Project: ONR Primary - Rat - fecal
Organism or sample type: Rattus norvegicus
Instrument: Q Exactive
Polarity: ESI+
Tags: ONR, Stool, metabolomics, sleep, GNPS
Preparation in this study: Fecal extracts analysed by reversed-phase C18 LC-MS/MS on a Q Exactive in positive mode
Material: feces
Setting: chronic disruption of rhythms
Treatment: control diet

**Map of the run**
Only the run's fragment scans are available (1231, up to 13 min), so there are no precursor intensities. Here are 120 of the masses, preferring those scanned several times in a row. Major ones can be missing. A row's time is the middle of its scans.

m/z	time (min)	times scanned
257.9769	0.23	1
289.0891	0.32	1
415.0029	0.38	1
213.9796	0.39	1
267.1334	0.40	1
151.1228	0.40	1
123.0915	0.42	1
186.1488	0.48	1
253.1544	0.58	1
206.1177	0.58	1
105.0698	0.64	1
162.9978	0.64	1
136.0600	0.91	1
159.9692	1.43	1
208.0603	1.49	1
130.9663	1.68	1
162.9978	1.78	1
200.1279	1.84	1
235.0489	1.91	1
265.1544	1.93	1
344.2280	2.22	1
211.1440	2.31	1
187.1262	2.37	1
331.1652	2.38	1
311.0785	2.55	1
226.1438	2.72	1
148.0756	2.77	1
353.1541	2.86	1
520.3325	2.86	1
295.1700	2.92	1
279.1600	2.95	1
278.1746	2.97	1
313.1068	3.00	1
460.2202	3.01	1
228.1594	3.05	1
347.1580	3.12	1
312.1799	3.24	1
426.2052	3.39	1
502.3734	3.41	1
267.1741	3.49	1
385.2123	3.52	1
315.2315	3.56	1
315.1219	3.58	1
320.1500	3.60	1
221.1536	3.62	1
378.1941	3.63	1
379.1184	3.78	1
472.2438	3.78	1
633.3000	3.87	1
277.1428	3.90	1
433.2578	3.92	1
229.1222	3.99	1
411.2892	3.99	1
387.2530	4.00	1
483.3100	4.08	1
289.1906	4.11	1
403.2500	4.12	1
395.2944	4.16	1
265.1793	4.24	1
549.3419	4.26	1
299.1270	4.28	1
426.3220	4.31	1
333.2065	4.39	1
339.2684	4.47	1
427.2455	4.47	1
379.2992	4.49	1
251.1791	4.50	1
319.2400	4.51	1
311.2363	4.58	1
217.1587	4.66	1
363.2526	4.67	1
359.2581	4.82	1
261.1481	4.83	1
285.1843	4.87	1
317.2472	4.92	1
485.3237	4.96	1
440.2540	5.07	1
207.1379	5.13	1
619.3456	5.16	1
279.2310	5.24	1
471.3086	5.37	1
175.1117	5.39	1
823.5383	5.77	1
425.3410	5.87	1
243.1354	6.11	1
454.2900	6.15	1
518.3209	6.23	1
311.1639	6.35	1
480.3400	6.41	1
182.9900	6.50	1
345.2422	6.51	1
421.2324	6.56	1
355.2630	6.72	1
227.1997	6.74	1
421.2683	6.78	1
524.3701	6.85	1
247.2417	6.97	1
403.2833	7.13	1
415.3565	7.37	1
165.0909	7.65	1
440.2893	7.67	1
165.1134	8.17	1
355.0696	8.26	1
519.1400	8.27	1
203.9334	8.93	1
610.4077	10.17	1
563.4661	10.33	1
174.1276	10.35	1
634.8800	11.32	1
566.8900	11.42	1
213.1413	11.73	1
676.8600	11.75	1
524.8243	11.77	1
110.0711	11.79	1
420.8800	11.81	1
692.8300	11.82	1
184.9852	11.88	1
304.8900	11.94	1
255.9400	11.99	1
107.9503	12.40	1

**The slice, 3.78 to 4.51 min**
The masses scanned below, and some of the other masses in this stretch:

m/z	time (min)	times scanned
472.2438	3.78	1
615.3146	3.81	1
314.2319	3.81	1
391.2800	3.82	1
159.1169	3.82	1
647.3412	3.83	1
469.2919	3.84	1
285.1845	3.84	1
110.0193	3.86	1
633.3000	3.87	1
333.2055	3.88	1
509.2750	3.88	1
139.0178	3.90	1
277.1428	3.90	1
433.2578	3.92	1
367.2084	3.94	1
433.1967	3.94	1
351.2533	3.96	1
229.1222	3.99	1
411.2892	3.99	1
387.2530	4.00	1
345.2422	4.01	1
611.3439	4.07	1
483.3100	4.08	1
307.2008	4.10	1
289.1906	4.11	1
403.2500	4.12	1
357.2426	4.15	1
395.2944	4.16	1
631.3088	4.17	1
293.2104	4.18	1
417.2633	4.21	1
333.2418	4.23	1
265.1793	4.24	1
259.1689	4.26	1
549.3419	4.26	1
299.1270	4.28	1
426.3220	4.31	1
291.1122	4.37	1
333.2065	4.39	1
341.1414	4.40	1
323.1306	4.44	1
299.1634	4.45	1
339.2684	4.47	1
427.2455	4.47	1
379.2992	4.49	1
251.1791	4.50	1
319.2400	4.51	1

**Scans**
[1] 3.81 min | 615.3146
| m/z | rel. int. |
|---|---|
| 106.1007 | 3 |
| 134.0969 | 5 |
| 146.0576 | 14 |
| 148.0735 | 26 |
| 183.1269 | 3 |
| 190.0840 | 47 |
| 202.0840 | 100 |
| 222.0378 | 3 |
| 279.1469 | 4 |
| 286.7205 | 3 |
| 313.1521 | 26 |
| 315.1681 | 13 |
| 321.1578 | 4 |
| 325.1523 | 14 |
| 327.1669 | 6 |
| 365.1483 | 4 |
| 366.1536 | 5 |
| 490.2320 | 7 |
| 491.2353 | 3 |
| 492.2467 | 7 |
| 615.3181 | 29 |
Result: [M+Na]+ of C33H44N4O6; best candidate, uncertain: Urobilinogen, CCC1=C(C)C(Cc2[nH]c(Cc3[nH]c(CC4NC(=O)C(C)=C4CC)c(C)c3CCC(=O)O)c(CCC(=O)O)c2C)NC1=O. Class: Tetrapyrroles and derivatives.
Chance of each structure for C33H44N4O6 [M+Na]+: Urobilinogen, CCC1=C(C)C(Cc2[nH]c(Cc3[nH]c(CC4NC(=O)C(C)=C4CC)c(C)c3CCC(=O)O)c(CCC(=O)O)c2C)NC1=O 69%; CCC1=C(C)C(Cc2[nH]c(Cc3[nH]c(CC4NC(=O)C(CC)=C4C)c(C)c3CCC(=O)O)c(CCC(=O)O)c2C)NC1=O 8%; something else 23%
Peaks: 134.0969 C9H12N+; 146.0576 C7H9NNaO+; 148.0735 C7H11NNaO+; 190.0840 C9H13NNaO2+; 202.0840 C10H13NNaO2+; 279.1469 C16H20N2NaO+; 315.1681 C16H24N2NaO3+; 321.1578 C18H22N2NaO2+; 325.1523 C17H22N2NaO3+; 492.2467 C26H35N3NaO5+ (C7H9NO lost); 615.3181 C33H44N4NaO6+ precursor

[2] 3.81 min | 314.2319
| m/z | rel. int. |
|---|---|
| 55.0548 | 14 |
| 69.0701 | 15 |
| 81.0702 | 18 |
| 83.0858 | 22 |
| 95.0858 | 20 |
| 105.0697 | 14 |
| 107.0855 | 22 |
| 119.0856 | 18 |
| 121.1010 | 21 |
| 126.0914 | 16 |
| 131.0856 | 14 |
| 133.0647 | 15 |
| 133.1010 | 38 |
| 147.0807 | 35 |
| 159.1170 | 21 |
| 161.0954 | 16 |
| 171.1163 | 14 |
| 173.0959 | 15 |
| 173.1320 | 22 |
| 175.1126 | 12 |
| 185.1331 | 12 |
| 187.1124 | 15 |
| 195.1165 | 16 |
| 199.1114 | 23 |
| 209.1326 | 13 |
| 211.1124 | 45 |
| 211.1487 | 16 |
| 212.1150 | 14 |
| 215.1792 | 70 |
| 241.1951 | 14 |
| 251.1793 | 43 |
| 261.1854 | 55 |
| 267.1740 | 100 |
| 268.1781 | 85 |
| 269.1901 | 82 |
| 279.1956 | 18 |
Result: C17H32NO4+; most likely C17H28O4 as [M+NH4]+. No structure assigned. This scan alone may not settle the call.
Peaks: 55.0548 C4H7+; 69.0701 C5H9+; 81.0702 C6H9+; 83.0858 C6H11+; 95.0858 C7H11+; 105.0697 C8H9+; 107.0855 C8H11+; 119.0856 C9H11+; 121.1010 C9H13+ (C8H19NO4 lost); 131.0856 C10H11+; 133.0647 C9H9O+; 133.1010 C10H13+; 147.0807 C10H11O+; 159.1170 C12H15+; 161.0954 C11H13O+; 171.1163 C13H15+; 185.1331 C14H17+; 211.1487 C16H19+; 215.1792 C16H23+; 261.1854 C17H25O2+ (2 H2O + NH3 lost); 279.1956 C17H27O3+ (H2O + NH3 lost)

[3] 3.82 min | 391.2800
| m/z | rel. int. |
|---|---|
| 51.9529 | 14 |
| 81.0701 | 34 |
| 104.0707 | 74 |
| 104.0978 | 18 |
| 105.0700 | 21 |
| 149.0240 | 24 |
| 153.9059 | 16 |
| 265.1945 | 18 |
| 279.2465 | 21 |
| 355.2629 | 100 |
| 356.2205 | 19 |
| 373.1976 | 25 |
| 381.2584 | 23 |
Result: Low-mass fragments fit 105.0700 C8H9+, 104.0707 C4H10NO2+, 81.0701 C6H9+.

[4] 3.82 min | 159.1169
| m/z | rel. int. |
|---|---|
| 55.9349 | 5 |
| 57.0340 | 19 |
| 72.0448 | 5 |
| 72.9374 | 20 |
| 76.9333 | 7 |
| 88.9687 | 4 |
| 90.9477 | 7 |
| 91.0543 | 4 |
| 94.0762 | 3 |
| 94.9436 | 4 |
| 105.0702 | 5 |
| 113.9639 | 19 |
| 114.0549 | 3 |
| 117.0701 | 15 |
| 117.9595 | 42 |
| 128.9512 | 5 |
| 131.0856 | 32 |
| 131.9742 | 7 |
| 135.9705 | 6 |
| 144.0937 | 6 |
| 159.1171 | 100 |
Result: The ion is C12H15+. This scan alone may not settle the call.

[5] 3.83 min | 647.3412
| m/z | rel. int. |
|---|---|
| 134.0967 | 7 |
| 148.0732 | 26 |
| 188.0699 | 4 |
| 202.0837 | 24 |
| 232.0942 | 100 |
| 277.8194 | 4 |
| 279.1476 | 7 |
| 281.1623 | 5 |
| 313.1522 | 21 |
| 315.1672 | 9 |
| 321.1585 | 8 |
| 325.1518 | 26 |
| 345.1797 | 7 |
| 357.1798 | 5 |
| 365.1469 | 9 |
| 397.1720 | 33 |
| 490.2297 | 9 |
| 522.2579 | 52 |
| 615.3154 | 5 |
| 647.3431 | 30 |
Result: C34H48N4NaO7+; most likely C34H48N4O7 as [M+Na]+. No structure assigned.
Peaks: 134.0967 C9H12N+; 148.0732 C7H11NNaO+; 188.0699 C11H10NO2+; 202.0837 C10H13NNaO2+; 232.0942 C11H15NNaO3+; 279.1476 C16H20N2NaO+; 490.2297 C26H33N3NaO5+ (C8H15NO2 lost); 615.3154 C33H44N4NaO6+ (CH4O lost); 647.3431 C34H48N4NaO7+ precursor

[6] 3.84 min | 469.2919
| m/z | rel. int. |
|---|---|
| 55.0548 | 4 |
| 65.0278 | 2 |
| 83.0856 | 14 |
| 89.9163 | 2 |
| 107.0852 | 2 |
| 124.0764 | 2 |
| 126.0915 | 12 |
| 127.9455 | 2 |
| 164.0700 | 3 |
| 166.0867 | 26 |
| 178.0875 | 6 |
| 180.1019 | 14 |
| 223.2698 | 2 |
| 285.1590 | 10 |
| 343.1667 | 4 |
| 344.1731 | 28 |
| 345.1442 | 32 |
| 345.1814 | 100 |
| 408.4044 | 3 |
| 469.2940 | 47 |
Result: Ion formula probably C27H42NaO5+. Another ion of the same compound would help confirm this. Some main peaks are unassigned, so the spectrum may be mixed.

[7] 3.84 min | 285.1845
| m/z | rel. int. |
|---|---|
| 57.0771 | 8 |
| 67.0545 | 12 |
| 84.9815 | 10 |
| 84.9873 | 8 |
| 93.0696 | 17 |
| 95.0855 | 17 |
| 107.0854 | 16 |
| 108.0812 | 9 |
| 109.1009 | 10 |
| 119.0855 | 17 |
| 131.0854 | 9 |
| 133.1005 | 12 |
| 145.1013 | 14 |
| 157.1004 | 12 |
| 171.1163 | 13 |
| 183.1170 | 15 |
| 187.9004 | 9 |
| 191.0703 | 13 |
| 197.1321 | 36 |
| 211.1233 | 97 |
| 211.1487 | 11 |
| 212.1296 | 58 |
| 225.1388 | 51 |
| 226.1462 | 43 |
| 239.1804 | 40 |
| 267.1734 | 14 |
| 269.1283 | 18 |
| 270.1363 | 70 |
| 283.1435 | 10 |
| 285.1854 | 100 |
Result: Reads as calcium adduct ion (CaC13H29N2O2+).

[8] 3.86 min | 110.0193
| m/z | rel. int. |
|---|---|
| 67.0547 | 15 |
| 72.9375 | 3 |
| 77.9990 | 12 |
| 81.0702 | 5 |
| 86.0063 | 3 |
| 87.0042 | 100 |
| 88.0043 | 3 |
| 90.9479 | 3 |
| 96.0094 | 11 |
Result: No confident match or formula.

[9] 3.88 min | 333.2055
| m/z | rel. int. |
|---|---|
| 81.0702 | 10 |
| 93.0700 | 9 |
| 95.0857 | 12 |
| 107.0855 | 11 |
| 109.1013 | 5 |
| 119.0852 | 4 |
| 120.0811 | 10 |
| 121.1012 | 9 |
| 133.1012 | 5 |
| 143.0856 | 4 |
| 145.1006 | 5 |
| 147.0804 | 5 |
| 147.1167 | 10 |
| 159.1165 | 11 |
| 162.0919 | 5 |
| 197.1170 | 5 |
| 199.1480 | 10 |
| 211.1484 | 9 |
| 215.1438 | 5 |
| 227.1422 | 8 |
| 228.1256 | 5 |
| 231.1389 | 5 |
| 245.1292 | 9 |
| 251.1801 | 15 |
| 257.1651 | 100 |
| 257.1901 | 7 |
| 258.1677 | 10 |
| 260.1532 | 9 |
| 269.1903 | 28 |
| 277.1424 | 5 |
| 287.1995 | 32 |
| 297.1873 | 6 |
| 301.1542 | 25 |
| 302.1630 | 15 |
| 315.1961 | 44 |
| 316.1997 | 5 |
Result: Precursor loses H2O to 315.1961, CH5N to 302.1630, CH2O2 to 287.1995, CH2O2 + H2O to 269.1903. Low-mass fragments fit 159.1165 C12H15+, 147.1167 C11H15+, 121.1012 C9H13+, 120.0811 C8H10N+, 107.0855 C8H11+, 95.0857 C7H11+, 93.0700 C7H9+, 81.0702 C6H9+.

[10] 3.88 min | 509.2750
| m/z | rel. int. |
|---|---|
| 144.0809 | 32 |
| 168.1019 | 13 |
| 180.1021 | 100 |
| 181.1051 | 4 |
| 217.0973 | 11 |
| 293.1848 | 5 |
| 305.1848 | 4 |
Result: Low-mass fragments fit 144.0809 C10H10N+. Candidate ion formulas, none certain: C28H37N4O5+ 0.18.

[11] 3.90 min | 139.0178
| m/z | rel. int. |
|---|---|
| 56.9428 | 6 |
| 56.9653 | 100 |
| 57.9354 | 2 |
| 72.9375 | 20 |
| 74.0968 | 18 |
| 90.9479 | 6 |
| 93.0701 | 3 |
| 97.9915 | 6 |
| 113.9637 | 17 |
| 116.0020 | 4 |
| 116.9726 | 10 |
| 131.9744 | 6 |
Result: Reads as inorganic or metal-containing ion.

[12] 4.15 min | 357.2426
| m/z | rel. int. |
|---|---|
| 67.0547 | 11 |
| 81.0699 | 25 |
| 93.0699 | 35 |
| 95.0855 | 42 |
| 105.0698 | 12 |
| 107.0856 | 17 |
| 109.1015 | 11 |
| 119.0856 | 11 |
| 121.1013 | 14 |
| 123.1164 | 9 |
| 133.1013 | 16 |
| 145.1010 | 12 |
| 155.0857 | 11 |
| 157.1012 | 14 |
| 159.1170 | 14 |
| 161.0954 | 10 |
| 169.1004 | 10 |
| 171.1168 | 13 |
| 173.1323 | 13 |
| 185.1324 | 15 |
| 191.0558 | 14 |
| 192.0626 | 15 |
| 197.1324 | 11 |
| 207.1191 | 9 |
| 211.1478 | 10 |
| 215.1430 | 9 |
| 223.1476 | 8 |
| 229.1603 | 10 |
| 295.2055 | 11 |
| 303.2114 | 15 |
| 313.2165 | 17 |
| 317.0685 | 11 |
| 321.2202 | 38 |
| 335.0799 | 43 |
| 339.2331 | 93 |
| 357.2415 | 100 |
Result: The ion is C23H33O3+.
Chance of each structure: CCCCC1(C(O)C=CC2C(O)CC(=O)C2CC=CCCCC(=O)O)CCC1 as [M+H-2H2O]+ 6%; Calcitroate, C=C1C(=CC=C2CCCC3(C)C2CCC3C(C)CC(=O)O)CC(O)CC1O as [M+H-H2O]+ 5%; Digitoxigenin, CC12CCC(O)CC1CCC1C2CCC2(C)C(C3=CC(=O)OC3)CCC12O as [M+H-H2O]+ 4%; something else 85%
Peaks: 67.0547 C5H7+; 81.0699 C6H9+; 93.0699 C7H9+; 95.0855 C7H11+; 105.0698 C8H9+; 107.0856 C8H11+; 109.1015 C8H13+; 119.0856 C9H11+; 121.1013 C9H13+; 123.1164 C9H15+; 133.1013 C10H13+; 145.1010 C11H13+; 155.0857 C12H11+; 157.1012 C12H13+; 159.1170 C12H15+ (C11H18O3 lost); 161.0954 C11H13O+ (C12H20O2 lost); 169.1004 C13H13+ (C10H20O3 lost); 171.1168 C13H15+ (C10H18O3 lost); 173.1323 C13H17+ (C10H16O3 lost); 185.1324 C14H17+ (C9H16O3 lost); 197.1324 C15H17+ (C8H16O3 lost); 211.1478 C16H19+ (C7H14O3 lost); 215.1430 C15H19O+ (C8H14O2 lost); 223.1476 C17H19+ (C6H14O3 lost); 295.2055 C21H27O+ (C2H6O2 lost); 303.2114 C23H27+ (3 H2O lost); 313.2165 C21H29O2+ (C2H4O lost); 321.2202 C23H29O+ (2 H2O lost); 339.2331 C23H31O2+ (H2O lost); 357.2415 C23H33O3+ precursor

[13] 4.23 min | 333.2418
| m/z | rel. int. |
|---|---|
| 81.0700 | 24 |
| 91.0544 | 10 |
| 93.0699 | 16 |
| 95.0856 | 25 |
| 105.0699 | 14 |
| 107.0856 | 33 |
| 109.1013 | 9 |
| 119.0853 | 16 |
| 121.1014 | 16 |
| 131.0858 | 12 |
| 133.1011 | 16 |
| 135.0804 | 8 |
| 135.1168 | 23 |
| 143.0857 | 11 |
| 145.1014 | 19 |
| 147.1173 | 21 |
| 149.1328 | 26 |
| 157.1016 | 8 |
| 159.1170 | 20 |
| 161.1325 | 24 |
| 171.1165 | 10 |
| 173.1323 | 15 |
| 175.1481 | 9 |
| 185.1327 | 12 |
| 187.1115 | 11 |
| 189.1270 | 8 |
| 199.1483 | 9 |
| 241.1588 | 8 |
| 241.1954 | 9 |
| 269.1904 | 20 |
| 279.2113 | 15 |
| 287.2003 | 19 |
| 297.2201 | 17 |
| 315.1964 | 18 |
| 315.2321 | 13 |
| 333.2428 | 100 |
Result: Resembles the [M+H-H2O]+ spectrum of cholic acid (CC(CCC(=O)O)C1CCC2C3C(O)CC4CC(O)CCC4(C)C3CC(O)C12C, m/z 391.2843); the precursor differs by -C3H6O. That gives C21H33O3+. The link is tentative.
Peaks: 81.0700 C6H9+; 91.0544 C7H7+; 93.0699 C7H9+; 95.0856 C7H11+; 105.0699 C8H9+; 107.0856 C8H11+; 109.1013 C8H13+; 119.0853 C9H11+; 121.1014 C9H13+; 131.0858 C10H11+; 133.1011 C10H13+; 135.0804 C9H11O+ (C12H22O2 lost); 135.1168 C10H15+ (C11H18O3 lost); 143.0857 C11H11+ (C10H22O3 lost); 145.1014 C11H13+ (C10H20O3 lost); 147.1173 C11H15+ (C10H18O3 lost); 149.1328 C11H17+ (C10H16O3 lost); 157.1016 C12H13+ (C9H20O3 lost); 159.1170 C12H15+ (C9H18O3 lost); 161.1325 C12H17+ (C9H16O3 lost); 171.1165 C13H15+ (C8H18O3 lost); 173.1323 C13H17+ (C8H16O3 lost); 175.1481 C13H19+ (C8H14O3 lost); 185.1327 C14H17+ (C7H16O3 lost); 187.1115 C13H15O+ (C8H18O2 lost); 199.1483 C15H19+ (C6H14O3 lost); 241.1954 C18H25+ (C3H8O3 lost); 279.2113 C21H27+ (3 H2O lost); 297.2201 C21H29O+ (2 H2O lost); 315.2321 C21H31O2+ (H2O lost); 333.2428 C21H33O3+ precursor

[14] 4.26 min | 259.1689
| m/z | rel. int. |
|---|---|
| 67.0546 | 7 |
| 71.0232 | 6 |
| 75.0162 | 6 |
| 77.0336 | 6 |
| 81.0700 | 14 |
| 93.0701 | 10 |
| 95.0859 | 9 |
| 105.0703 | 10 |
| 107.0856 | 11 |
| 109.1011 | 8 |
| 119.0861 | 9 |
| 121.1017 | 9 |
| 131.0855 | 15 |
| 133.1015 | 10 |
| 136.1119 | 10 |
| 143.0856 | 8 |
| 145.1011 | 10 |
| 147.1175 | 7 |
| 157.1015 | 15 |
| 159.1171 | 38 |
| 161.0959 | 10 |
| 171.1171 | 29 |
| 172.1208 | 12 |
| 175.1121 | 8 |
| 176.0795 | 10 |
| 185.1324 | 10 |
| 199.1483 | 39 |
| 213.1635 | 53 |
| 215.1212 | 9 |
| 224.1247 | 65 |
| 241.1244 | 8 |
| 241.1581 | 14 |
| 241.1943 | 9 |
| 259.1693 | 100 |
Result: The ion is C17H23O2+.
Peaks: 67.0546 C5H7+ (C12H16O2 lost); 81.0700 C6H9+ (C11H14O2 lost); 93.0701 C7H9+ (C10H14O2 lost); 95.0859 C7H11+ (C10H12O2 lost); 105.0703 C8H9+ (C9H14O2 lost); 107.0856 C8H11+ (C9H12O2 lost); 109.1011 C8H13+ (C9H10O2 lost); 119.0861 C9H11+ (C8H12O2 lost); 121.1017 C9H13+ (C8H10O2 lost); 131.0855 C10H11+ (C7H12O2 lost); 133.1015 C10H13+ (C7H10O2 lost); 143.0856 C11H11+ (C6H12O2 lost); 145.1011 C11H13+ (C6H10O2 lost); 147.1175 C11H15+ (C6H8O2 lost); 157.1015 C12H13+ (C5H10O2 lost); 159.1171 C12H15+ (C5H8O2 lost); 161.0959 C11H13O+ (C6H10O lost); 171.1171 C13H15+ (C4H8O2 lost); 175.1121 C12H15O+ (C5H8O lost); 185.1324 C14H17+ (C3H6O2 lost); 199.1483 C15H19+ (C2H4O2 lost); 213.1635 C16H21+ (CH2O2 lost); 241.1581 C17H21O+ (H2O lost); 259.1693 C17H23O2+ precursor

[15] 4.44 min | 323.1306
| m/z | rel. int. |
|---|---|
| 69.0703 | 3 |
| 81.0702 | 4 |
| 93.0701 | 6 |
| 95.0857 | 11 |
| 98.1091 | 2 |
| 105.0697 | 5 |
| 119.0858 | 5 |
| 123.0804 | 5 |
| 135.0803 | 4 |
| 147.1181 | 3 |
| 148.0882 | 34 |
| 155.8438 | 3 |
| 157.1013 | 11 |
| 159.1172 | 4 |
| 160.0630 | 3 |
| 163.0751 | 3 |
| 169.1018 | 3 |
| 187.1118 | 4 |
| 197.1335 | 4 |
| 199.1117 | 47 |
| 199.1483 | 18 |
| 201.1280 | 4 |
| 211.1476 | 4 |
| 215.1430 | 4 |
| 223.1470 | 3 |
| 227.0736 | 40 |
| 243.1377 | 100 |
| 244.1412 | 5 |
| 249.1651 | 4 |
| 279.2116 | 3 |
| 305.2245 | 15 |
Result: Candidate ion formulas, none certain: C17H23O4S+ 0.63. Assuming C17H23O4S+: fragment formulas: 243.1377 C16H19O2+, 227.0736 C11H15O3S+, 215.1430 C15H19O+, 211.1476 C16H19+, 199.1483 C15H19+, 199.1117 C14H15O+, 157.1013 C12H13+, 123.0804 C8H11O+, 119.0858 C9H11+, 105.0697 C8H9+, 95.0857 C7H11+, 93.0701 C7H9+.

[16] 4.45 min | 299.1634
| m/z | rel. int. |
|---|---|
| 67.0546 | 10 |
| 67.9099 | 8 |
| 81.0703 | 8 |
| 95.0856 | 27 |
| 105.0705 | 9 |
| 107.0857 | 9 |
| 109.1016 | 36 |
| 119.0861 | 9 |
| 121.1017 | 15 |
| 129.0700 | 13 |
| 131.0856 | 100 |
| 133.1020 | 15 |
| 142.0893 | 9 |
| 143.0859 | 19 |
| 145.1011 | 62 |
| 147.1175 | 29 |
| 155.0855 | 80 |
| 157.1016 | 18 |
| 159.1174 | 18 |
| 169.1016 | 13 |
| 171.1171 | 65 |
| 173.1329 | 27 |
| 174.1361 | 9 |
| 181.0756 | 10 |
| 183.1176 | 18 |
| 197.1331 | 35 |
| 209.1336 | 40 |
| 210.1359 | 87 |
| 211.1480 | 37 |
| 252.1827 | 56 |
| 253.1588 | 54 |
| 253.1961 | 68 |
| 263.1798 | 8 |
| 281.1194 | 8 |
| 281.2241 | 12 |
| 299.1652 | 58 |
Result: Ion formula probably C19H23O3+. This scan alone may not settle the call.
Peaks: 67.0546 C5H7+; 81.0703 C6H9+; 95.0856 C7H11+; 105.0705 C8H9+ (C11H14O3 lost); 107.0857 C8H11+ (C11H12O3 lost); 109.1016 C8H13+ (C11H10O3 lost); 119.0861 C9H11+ (C10H12O3 lost); 121.1017 C9H13+ (C10H10O3 lost); 129.0700 C10H9+ (C9H14O3 lost); 131.0856 C10H11+ (C9H12O3 lost); 133.1020 C10H13+ (C9H10O3 lost); 143.0859 C11H11+ (C8H12O3 lost); 145.1011 C11H13+ (C8H10O3 lost); 147.1175 C11H15+ (C8H8O3 lost); 155.0855 C12H11+ (C7H12O3 lost); 157.1016 C12H13+ (C7H10O3 lost); 159.1174 C12H15+ (C7H8O3 lost); 169.1016 C13H13+ (C6H10O3 lost); 171.1171 C13H15+ (C6H8O3 lost); 173.1329 C13H17+ (C6H6O3 lost); 183.1176 C14H15+ (C5H8O3 lost); 197.1331 C15H17+ (C4H6O3 lost); 211.1480 C16H19+ (C3H4O3 lost); 253.1588 C18H21O+ (CH2O2 lost); 299.1652 C19H23O3+ precursor

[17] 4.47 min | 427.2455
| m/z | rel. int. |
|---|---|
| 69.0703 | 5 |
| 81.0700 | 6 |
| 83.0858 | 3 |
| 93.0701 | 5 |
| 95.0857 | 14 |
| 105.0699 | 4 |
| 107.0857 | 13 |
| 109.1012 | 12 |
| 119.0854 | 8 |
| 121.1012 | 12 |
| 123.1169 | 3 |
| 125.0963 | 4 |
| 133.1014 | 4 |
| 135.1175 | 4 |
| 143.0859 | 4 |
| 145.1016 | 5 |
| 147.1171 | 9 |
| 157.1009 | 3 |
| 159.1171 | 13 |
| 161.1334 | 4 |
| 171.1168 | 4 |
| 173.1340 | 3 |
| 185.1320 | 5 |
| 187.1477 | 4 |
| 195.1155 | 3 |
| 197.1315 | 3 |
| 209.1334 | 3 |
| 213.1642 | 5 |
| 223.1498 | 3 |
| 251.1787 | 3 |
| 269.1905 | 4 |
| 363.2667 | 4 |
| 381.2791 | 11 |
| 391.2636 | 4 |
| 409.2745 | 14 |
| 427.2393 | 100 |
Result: Low-mass fragments fit 171.1168 C13H15+, 159.1171 C12H15+, 157.1009 C12H13+, 147.1171 C11H15+, 145.1016 C11H13+, 143.0859 C11H11+, 135.1175 C10H15+, 133.1014 C10H13+, 125.0963 C8H13O+, 123.1169 C9H15+, 121.1012 C9H13+, 119.0854 C9H11+, 109.1012 C8H13+, 107.0857 C8H11+, 105.0699 C8H9+, 95.0857 C7H11+, 93.0701 C7H9+, 83.0858 C6H11+, 81.0700 C6H9+, 69.0703 C5H9+.

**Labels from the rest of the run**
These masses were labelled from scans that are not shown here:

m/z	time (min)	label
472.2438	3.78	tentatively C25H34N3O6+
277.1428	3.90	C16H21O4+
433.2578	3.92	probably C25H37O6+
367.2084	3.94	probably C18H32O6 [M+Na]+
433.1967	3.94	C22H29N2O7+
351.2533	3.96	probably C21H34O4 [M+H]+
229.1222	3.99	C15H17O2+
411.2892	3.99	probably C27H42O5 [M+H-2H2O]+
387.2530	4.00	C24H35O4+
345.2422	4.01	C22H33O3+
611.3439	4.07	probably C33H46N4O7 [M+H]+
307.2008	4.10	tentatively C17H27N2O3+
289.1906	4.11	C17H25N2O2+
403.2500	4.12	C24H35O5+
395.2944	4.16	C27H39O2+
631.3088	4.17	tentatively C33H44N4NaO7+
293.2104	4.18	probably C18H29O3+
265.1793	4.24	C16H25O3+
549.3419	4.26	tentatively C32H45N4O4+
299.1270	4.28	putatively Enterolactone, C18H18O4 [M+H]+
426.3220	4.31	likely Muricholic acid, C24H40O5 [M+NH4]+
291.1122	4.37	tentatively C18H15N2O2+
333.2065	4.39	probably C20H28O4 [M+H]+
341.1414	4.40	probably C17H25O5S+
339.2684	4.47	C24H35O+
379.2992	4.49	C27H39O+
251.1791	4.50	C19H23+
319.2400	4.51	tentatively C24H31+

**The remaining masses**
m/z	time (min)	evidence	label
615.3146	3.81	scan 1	tentatively Urobilinogen, C33H44N4O6 [M+Na]+
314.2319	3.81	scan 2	probably C17H28O4 [M+NH4]+
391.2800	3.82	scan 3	unlabelled
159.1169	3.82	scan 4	probably C12H15+
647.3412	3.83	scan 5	probably C34H48N4O7 [M+Na]+
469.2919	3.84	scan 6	tentatively C27H42NaO5+ (the spectrum may be mixed)
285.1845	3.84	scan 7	probably a calcium adduct ion
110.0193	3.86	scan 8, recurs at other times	unlabelled (perhaps background, or a peak's tail)
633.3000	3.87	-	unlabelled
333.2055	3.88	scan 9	unlabelled
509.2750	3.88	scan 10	unlabelled
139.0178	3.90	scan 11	probably an inorganic or metal-containing ion
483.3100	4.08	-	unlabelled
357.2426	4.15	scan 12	C23H33O3+
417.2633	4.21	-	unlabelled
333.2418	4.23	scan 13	C21H33O3+
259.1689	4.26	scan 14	C17H23O2+
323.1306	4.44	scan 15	unlabelled
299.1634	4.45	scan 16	tentatively C19H23O3+
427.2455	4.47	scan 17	unlabelled